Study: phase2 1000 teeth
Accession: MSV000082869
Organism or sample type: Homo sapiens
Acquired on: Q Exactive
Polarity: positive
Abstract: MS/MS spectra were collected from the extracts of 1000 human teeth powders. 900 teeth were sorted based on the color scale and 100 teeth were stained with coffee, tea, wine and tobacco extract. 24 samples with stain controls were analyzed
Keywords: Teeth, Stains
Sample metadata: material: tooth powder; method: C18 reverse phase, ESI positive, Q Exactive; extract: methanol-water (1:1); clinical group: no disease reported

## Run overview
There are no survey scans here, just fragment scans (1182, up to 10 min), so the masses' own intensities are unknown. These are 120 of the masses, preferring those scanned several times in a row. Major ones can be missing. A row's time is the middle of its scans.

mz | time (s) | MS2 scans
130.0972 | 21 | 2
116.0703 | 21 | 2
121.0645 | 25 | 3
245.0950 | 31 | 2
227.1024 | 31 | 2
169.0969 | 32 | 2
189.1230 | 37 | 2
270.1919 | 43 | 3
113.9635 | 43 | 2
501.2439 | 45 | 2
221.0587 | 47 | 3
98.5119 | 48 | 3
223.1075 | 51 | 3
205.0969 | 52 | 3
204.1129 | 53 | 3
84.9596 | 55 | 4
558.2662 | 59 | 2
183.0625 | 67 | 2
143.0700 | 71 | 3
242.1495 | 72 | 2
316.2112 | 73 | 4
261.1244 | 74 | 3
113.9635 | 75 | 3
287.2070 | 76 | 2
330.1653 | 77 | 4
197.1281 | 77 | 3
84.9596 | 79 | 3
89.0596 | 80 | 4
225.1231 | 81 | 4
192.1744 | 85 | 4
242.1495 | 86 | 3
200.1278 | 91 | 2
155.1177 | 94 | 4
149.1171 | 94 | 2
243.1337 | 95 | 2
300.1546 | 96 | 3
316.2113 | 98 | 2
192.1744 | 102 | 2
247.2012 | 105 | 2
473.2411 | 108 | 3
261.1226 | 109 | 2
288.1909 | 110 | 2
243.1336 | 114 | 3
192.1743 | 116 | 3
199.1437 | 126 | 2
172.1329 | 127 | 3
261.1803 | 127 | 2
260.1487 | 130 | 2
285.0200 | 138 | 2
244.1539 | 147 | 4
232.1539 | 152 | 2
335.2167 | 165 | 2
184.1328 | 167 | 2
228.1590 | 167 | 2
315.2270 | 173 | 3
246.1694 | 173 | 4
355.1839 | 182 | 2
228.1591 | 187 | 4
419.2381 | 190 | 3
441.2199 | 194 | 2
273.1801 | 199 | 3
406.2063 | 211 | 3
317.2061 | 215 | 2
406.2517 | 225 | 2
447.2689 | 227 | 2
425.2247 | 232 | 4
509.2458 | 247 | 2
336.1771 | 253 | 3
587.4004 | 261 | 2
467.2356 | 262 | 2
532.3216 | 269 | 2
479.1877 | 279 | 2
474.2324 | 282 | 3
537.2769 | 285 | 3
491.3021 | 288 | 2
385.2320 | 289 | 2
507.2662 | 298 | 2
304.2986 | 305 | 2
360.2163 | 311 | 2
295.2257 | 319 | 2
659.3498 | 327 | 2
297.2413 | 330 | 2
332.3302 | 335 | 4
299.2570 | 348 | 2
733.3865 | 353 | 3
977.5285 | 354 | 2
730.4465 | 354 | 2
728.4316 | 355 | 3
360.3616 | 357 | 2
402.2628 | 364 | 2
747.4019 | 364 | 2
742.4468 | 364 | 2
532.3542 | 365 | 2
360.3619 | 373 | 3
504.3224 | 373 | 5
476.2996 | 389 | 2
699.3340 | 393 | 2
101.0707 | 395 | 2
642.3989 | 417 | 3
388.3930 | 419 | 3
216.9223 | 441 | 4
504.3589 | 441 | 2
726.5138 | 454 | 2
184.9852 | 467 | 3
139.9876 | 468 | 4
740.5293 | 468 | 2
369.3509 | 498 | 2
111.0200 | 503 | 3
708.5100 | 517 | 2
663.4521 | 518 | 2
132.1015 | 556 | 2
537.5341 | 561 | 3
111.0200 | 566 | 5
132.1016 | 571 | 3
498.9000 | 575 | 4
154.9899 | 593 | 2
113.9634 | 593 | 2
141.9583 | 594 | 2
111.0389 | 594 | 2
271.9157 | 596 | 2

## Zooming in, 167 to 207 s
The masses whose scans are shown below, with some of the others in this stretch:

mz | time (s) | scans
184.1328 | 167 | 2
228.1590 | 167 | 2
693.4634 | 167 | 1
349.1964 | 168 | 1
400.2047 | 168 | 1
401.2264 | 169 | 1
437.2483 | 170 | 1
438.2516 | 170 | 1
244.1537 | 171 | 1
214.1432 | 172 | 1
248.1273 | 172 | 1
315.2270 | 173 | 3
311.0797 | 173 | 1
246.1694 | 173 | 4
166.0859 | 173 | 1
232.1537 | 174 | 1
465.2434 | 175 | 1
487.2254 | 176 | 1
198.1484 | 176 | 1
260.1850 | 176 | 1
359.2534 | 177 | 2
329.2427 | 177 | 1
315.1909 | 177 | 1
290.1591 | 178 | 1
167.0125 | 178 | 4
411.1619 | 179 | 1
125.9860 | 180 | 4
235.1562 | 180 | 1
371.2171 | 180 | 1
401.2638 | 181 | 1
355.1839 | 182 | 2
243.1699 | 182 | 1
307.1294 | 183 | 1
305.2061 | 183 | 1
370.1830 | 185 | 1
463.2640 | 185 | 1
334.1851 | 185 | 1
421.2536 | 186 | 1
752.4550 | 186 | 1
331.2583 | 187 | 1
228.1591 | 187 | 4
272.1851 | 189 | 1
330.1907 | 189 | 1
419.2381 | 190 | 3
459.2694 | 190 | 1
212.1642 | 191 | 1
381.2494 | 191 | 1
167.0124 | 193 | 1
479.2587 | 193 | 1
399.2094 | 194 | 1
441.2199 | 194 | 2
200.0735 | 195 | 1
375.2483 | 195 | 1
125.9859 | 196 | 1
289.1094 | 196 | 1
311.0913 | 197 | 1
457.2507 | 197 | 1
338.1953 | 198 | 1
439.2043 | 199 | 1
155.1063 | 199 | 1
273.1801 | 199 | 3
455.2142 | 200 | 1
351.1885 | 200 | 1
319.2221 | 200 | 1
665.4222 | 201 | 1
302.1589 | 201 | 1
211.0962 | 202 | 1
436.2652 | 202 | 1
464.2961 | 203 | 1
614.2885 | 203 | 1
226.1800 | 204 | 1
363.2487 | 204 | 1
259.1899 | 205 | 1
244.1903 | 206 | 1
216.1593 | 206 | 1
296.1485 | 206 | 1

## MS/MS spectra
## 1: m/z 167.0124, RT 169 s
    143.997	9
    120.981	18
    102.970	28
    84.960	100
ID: Likely inorganic or metal-containing ion. Confidence 0.80.

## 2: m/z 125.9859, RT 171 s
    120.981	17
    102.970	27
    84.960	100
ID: Likely calcium adduct ion: CaC3H4NO2+. Confidence 0.65.

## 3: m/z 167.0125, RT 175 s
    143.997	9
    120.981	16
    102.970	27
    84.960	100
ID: Likely inorganic or metal-containing ion. Confidence 0.80.

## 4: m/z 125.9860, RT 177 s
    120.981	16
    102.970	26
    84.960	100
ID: Likely calcium adduct ion: CaC3H4NO2+. Confidence 0.65.

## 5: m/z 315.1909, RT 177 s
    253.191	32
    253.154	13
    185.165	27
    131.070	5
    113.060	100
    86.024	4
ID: Ion C15H27N2O5+, likely [M+H]+ of C15H26N2O5; structure open. A better scan would help confirm this. Confidence 0.87.

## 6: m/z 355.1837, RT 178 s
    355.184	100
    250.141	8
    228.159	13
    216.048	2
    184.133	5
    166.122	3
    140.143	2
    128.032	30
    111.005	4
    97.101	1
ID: Low-mass fragments fit 166.122 C10H16NO+, 140.143 C9H18N+. Formula: undetermined. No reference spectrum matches.

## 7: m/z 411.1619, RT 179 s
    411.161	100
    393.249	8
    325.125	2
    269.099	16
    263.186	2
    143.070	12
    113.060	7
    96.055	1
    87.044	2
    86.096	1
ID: Low-mass fragments fit 143.070 C7H11O3+, 113.060 C6H9O2+, 96.055 C4H6N3+, 87.044 C4H7O2+, 86.096 C5H12N+. Formula: undetermined. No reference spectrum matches.

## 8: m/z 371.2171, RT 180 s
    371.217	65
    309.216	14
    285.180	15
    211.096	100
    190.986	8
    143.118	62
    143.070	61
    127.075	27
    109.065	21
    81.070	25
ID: Assigned product ions: 211.096 C11H15O4+, 143.118 C7H15N2O+, 143.070 C7H11O3+. Best ion formula, uncertain: C18H31N2O6+. Confidence 0.58.

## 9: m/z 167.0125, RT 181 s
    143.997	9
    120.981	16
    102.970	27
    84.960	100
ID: Likely inorganic or metal-containing ion. Confidence 0.80.

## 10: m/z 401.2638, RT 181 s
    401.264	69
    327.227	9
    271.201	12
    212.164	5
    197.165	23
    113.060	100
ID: Fragment formulas: 197.165 C11H21N2O+, 113.060 C6H9O2+. Ion C20H37N2O6+, likely [M+H]+ of C20H36N2O6; structure open. Confidence 0.98. Class: Carboxylic acids and derivatives.

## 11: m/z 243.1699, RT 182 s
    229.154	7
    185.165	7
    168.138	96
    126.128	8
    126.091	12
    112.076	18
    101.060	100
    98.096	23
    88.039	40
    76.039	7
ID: Fragment formulas: 168.138 C10H18NO+, 126.091 C7H12NO+, 112.076 C6H10NO+, 101.060 C5H9O2+, 98.096 C6H12N+, 88.039 C3H6NO2+. Ion formula C12H23N2O3+; adduct and structure open. Confidence 0.99.

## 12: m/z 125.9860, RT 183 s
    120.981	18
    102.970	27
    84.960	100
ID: Likely calcium adduct ion: CaC3H4NO2+. Confidence 0.65.

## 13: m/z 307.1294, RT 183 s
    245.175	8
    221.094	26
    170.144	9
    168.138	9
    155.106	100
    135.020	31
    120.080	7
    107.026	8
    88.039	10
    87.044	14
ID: Low-mass fragments fit 155.106 C9H15O2+, 120.080 C8H10N+, 88.039 C3H6NO2+, 87.044 C4H7O2+. Formula: undetermined. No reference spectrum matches.

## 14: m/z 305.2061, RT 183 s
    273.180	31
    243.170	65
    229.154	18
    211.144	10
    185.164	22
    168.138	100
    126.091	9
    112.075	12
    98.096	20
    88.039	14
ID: Fragment formulas: 273.180 C13H25N2O4+, 243.170 C12H23N2O3+, 229.154 C11H21N2O3+, 185.164 C10H21N2O+, 168.138 C10H18NO+, 98.096 C6H12N+. Ion C14H29N2O5+, likely [M+H]+ of C14H28N2O5; structure open. Confidence 0.72.

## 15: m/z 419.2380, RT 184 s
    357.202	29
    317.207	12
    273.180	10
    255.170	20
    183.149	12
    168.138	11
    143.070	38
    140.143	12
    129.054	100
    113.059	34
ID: Assigned ions: 357.202 C17H29N2O6+, 255.170 C13H23N2O3+, 143.070 C7H11O3+, 140.143 C9H18N+, 129.054 C6H9O3+, 113.059 C6H9O2+. Ion C19H35N2O8+, likely [M+H]+ of C19H34N2O8; structure open. Confidence 0.97.

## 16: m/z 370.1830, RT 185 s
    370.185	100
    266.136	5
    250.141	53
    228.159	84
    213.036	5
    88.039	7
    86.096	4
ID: Ranked ion formulas (unconfirmed): C16H29NNaO7+, score 0.82. If right, neutral C16H29NO7, [M+Na]+. Assuming C16H29NNaO7+: assigned ions: 266.136 C12H21NNaO4+, 250.141 C12H21NNaO3+, 228.159 C12H22NO3+, 213.036 C7H10NaO6+, 88.039 C3H6NO2+, 86.096 C5H12N+. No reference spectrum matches.

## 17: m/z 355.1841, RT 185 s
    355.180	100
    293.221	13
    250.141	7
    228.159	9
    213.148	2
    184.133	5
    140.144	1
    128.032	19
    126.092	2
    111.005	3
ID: Low-mass fragments fit 140.144 C9H18N+, 126.092 C7H12NO+. Formula: undetermined. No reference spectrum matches.

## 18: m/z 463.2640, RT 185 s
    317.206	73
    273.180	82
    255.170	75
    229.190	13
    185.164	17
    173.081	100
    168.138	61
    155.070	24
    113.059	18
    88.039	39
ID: Peaks explained: 273.180 C13H25N2O4+, 173.081 C8H13O4+. Ion C21H39N2O9+, likely [M+H]+ of C21H38N2O9; structure open. Confidence 0.95.

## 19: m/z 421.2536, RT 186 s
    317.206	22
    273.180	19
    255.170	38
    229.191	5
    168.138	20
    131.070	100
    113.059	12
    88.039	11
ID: Ion C19H37N2O8+, likely [M+H]+ of C19H36N2O8; structure open. Confidence 0.82. Class: Carboxylic acids and derivatives. A better scan would help confirm this.

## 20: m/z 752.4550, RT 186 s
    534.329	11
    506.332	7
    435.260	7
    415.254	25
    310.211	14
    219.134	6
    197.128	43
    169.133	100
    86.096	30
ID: Low-mass fragments fit 169.133 C9H17N2O+, 86.096 C5H12N+. Possible markers: 86.096 (leucine or isoleucine immonium). Formula: undetermined. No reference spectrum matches.

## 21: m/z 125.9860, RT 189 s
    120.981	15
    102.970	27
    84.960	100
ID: Likely calcium adduct ion: CaC3H4NO2+. Confidence 0.65.

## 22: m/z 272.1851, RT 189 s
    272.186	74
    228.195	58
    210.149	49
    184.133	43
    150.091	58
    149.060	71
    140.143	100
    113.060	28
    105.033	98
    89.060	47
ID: Mass differences fit CO2 to 228.195, C5H8O4 to 140.143. Fragments: 149.060 C9H9O2+, 140.143 C9H18N+, 105.033 C7H5O+. Best ion formula, uncertain: C14H26NO4+. Confidence 0.82.

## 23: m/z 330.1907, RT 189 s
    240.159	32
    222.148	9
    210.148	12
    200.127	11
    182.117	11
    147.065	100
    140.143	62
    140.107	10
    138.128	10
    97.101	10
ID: Ion formula C16H28NO6+; adduct and structure open. Confidence 0.91.

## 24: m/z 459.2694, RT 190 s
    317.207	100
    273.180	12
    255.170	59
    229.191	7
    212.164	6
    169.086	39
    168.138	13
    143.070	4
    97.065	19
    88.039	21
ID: Fragments: 317.207 C15H29N2O5+, 255.170 C13H23N2O3+, 169.086 C9H13O3+, 168.138 C10H18NO+, 97.065 C6H9O+, 88.039 C3H6NO2+. Ion C22H39N2O8+, likely [M+H]+ of C22H38N2O8; structure open. Confidence 0.95.

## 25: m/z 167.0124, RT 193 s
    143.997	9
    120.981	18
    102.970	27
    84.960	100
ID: Likely inorganic or metal-containing ion. Confidence 0.80.

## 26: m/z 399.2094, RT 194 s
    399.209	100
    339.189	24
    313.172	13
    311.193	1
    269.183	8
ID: Fragments: 339.189 C15H28N2NaO5+, 313.172 C13H26N2NaO5+, 311.193 C14H28N2NaO4+, 269.183 C12H26N2NaO3+. Ion C17H32N2NaO7+, likely [M+Na]+ of C17H32N2O7; structure open. Confidence 0.93. Class: Carboxylic acids and derivatives.

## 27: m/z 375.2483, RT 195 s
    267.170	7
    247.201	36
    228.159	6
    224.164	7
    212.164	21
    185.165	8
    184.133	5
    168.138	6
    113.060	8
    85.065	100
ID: Assigned product ions: 247.201 C12H27N2O3+, 85.065 C5H9O+. Ion C18H35N2O6+, likely [M+H]+ of C18H34N2O6; structure open. Confidence 0.89.

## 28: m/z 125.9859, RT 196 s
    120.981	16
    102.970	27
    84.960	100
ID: Likely calcium adduct ion: CaC3H4NO2+. Confidence 0.65.

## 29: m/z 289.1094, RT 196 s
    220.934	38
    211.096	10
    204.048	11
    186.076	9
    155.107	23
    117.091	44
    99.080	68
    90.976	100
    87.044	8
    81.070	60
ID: Best ion formula, uncertain: C17H18KN2+. Another ion of the same compound would help confirm this. Much of the strong signal is not assigned to this ion.

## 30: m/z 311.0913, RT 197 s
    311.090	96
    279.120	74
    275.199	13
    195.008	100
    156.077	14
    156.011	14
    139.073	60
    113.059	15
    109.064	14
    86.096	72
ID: Low-mass fragments fit 156.077 C6H10N3O2+, 113.059 C6H9O2+, 109.064 C7H9O+, 86.096 C5H12N+. Possible markers: 86.096 (leucine or isoleucine immonium). Ranked ion formulas (unconfirmed): C11H15N6O3S+, score 0.32. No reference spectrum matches.

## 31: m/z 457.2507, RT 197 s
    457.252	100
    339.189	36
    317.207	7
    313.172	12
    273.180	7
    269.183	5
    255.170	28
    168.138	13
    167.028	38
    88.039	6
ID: Low-mass fragments fit 168.138 C10H18NO+, 88.039 C3H6NO2+. Formula: undetermined. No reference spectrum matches.

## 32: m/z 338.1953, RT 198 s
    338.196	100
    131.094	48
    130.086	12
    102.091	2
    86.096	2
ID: Best ion formula, uncertain: C18H28NO5+. Another ion of the same compound would help confirm this. Confidence 0.72.

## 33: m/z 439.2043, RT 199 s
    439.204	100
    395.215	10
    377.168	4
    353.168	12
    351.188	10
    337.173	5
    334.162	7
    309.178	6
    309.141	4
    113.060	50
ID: Mass differences fit CO2 to 395.215. Low-mass fragments fit 113.060 C6H9O2+. Formula: undetermined. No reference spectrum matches.

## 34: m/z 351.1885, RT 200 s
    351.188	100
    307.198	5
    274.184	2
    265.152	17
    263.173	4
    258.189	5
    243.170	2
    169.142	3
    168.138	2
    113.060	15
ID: Mass differences fit CO2 to 307.198. Ion C16H28N2NaO5+, likely [M+Na]+ of C16H28N2O5; structure open. Another ion of the same compound would help confirm this. Confidence 0.73.

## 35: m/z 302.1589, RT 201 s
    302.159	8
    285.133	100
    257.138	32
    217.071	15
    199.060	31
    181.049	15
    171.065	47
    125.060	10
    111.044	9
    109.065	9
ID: Fragments: 285.133 C14H21O6+, 171.065 C8H11O4+. Ion formula C14H24NO6+; adduct and structure open. Confidence 0.91.

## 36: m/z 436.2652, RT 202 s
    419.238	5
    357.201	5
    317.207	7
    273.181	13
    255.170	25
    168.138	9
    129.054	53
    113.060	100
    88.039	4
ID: Assigned ions: 317.207 C15H29N2O5+, 273.181 C13H25N2O4+, 255.170 C13H23N2O3+, 168.138 C10H18NO+, 129.054 C6H9O3+, 113.060 C6H9O2+. Ion C19H38N3O8+, likely [M+NH4]+ of C19H34N2O8; structure open. Confidence 0.99.

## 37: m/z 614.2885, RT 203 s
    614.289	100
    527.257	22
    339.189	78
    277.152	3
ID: Ranked ion formulas (unconfirmed): C26H45N3NaO12+, score 0.12. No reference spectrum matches.

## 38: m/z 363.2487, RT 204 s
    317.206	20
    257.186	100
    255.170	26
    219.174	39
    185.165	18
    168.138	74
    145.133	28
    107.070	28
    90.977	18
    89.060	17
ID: Mass differences fit C2H6O to 317.206. Low-mass fragments fit 168.138 C10H18NO+, 145.133 C7H17N2O+, 107.070 C4H11O3+, 89.060 C4H9O2+. Possible markers: 89.060 (polyethylene glycol unit). Ranked ion formulas (unconfirmed): C17H35N2O6+, score 0.23. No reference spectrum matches.

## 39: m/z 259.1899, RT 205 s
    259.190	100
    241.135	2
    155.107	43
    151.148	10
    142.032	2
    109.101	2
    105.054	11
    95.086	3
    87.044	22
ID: Assigned ions: 155.107 C9H15O2+, 105.054 C4H9O3+, 87.044 C4H7O2+. Best ion formula, uncertain: C14H27O4+. Confidence 0.79.

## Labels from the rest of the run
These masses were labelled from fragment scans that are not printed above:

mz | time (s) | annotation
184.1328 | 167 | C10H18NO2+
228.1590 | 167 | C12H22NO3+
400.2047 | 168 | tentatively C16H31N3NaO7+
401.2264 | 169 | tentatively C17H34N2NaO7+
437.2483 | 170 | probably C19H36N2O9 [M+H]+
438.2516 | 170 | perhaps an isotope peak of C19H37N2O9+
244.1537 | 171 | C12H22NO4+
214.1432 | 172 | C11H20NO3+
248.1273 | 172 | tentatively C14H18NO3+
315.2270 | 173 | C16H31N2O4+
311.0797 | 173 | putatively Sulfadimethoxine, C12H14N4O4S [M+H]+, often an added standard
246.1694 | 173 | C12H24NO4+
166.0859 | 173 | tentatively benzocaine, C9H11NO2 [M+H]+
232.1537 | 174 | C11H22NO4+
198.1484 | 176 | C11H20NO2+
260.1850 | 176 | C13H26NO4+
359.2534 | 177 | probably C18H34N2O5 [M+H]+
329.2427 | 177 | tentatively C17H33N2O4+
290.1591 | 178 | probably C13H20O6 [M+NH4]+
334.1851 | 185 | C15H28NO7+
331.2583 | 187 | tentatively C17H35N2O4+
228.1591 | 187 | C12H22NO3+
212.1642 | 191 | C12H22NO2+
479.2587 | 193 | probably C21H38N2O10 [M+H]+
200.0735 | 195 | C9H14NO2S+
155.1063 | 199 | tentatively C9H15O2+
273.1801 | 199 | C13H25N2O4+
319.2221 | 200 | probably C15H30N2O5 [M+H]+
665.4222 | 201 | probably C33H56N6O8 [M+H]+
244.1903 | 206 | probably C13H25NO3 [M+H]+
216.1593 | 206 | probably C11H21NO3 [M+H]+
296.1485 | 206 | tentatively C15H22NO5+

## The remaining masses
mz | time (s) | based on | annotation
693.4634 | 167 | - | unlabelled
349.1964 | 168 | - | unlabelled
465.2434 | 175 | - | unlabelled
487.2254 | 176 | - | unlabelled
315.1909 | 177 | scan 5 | probably C15H26N2O5 [M+H]+
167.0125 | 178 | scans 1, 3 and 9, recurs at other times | probably an inorganic or metal-containing ion (perhaps background, or a peak's tail)
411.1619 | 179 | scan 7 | unlabelled
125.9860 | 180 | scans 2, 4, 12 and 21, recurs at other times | probably a calcium adduct ion (perhaps background, or a peak's tail)
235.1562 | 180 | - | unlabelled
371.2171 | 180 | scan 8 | tentatively C18H31N2O6+
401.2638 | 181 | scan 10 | probably C20H36N2O6 [M+H]+
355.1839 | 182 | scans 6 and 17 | unlabelled
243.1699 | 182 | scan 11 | C12H23N2O3+
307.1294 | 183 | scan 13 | unlabelled
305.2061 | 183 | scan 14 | probably C14H28N2O5 [M+H]+
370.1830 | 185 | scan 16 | unlabelled
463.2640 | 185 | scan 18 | probably C21H38N2O9 [M+H]+
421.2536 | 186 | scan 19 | probably C19H36N2O8 [M+H]+
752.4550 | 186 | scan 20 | unlabelled
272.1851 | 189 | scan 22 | tentatively C14H26NO4+
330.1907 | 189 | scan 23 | C16H28NO6+
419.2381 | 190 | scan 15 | probably C19H34N2O8 [M+H]+
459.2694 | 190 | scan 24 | probably C22H38N2O8 [M+H]+
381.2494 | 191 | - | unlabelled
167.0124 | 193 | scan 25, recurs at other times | probably an inorganic or metal-containing ion (perhaps background, or a peak's tail)
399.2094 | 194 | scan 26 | probably C17H32N2O7 [M+Na]+
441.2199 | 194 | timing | probably [M+Na]+ of the molecule that gives 419.2381 (C19H34N2O8)
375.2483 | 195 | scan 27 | probably C18H34N2O6 [M+H]+
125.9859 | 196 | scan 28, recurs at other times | probably a calcium adduct ion (perhaps background, or a peak's tail)
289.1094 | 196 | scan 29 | tentatively C17H18KN2+ (the spectrum may be mixed)
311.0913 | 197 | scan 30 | unlabelled
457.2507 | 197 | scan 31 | unlabelled
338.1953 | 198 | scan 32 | tentatively C18H28NO5+
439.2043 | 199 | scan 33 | unlabelled
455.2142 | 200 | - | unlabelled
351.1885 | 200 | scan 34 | probably C16H28N2O5 [M+Na]+
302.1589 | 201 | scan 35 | C14H24NO6+
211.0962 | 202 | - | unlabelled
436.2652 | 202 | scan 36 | probably C19H34N2O8 [M+NH4]+
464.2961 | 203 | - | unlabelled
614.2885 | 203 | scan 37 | unlabelled
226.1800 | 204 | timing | probably [M+H-H2O]+ of the molecule that gives 244.1903 (C13H25NO3)
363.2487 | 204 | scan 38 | unlabelled
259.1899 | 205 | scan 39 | tentatively C14H27O4+

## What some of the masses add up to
- At 190 s, 2 masses probably come from one molecule, C19H34N2O8: 419.2381 [M+H]+ and 441.2199 [M+Na]+.
- At 206 s, 2 masses probably come from one molecule, C13H25NO3: 244.1903 [M+H]+ and 226.1800 [M+H-H2O]+.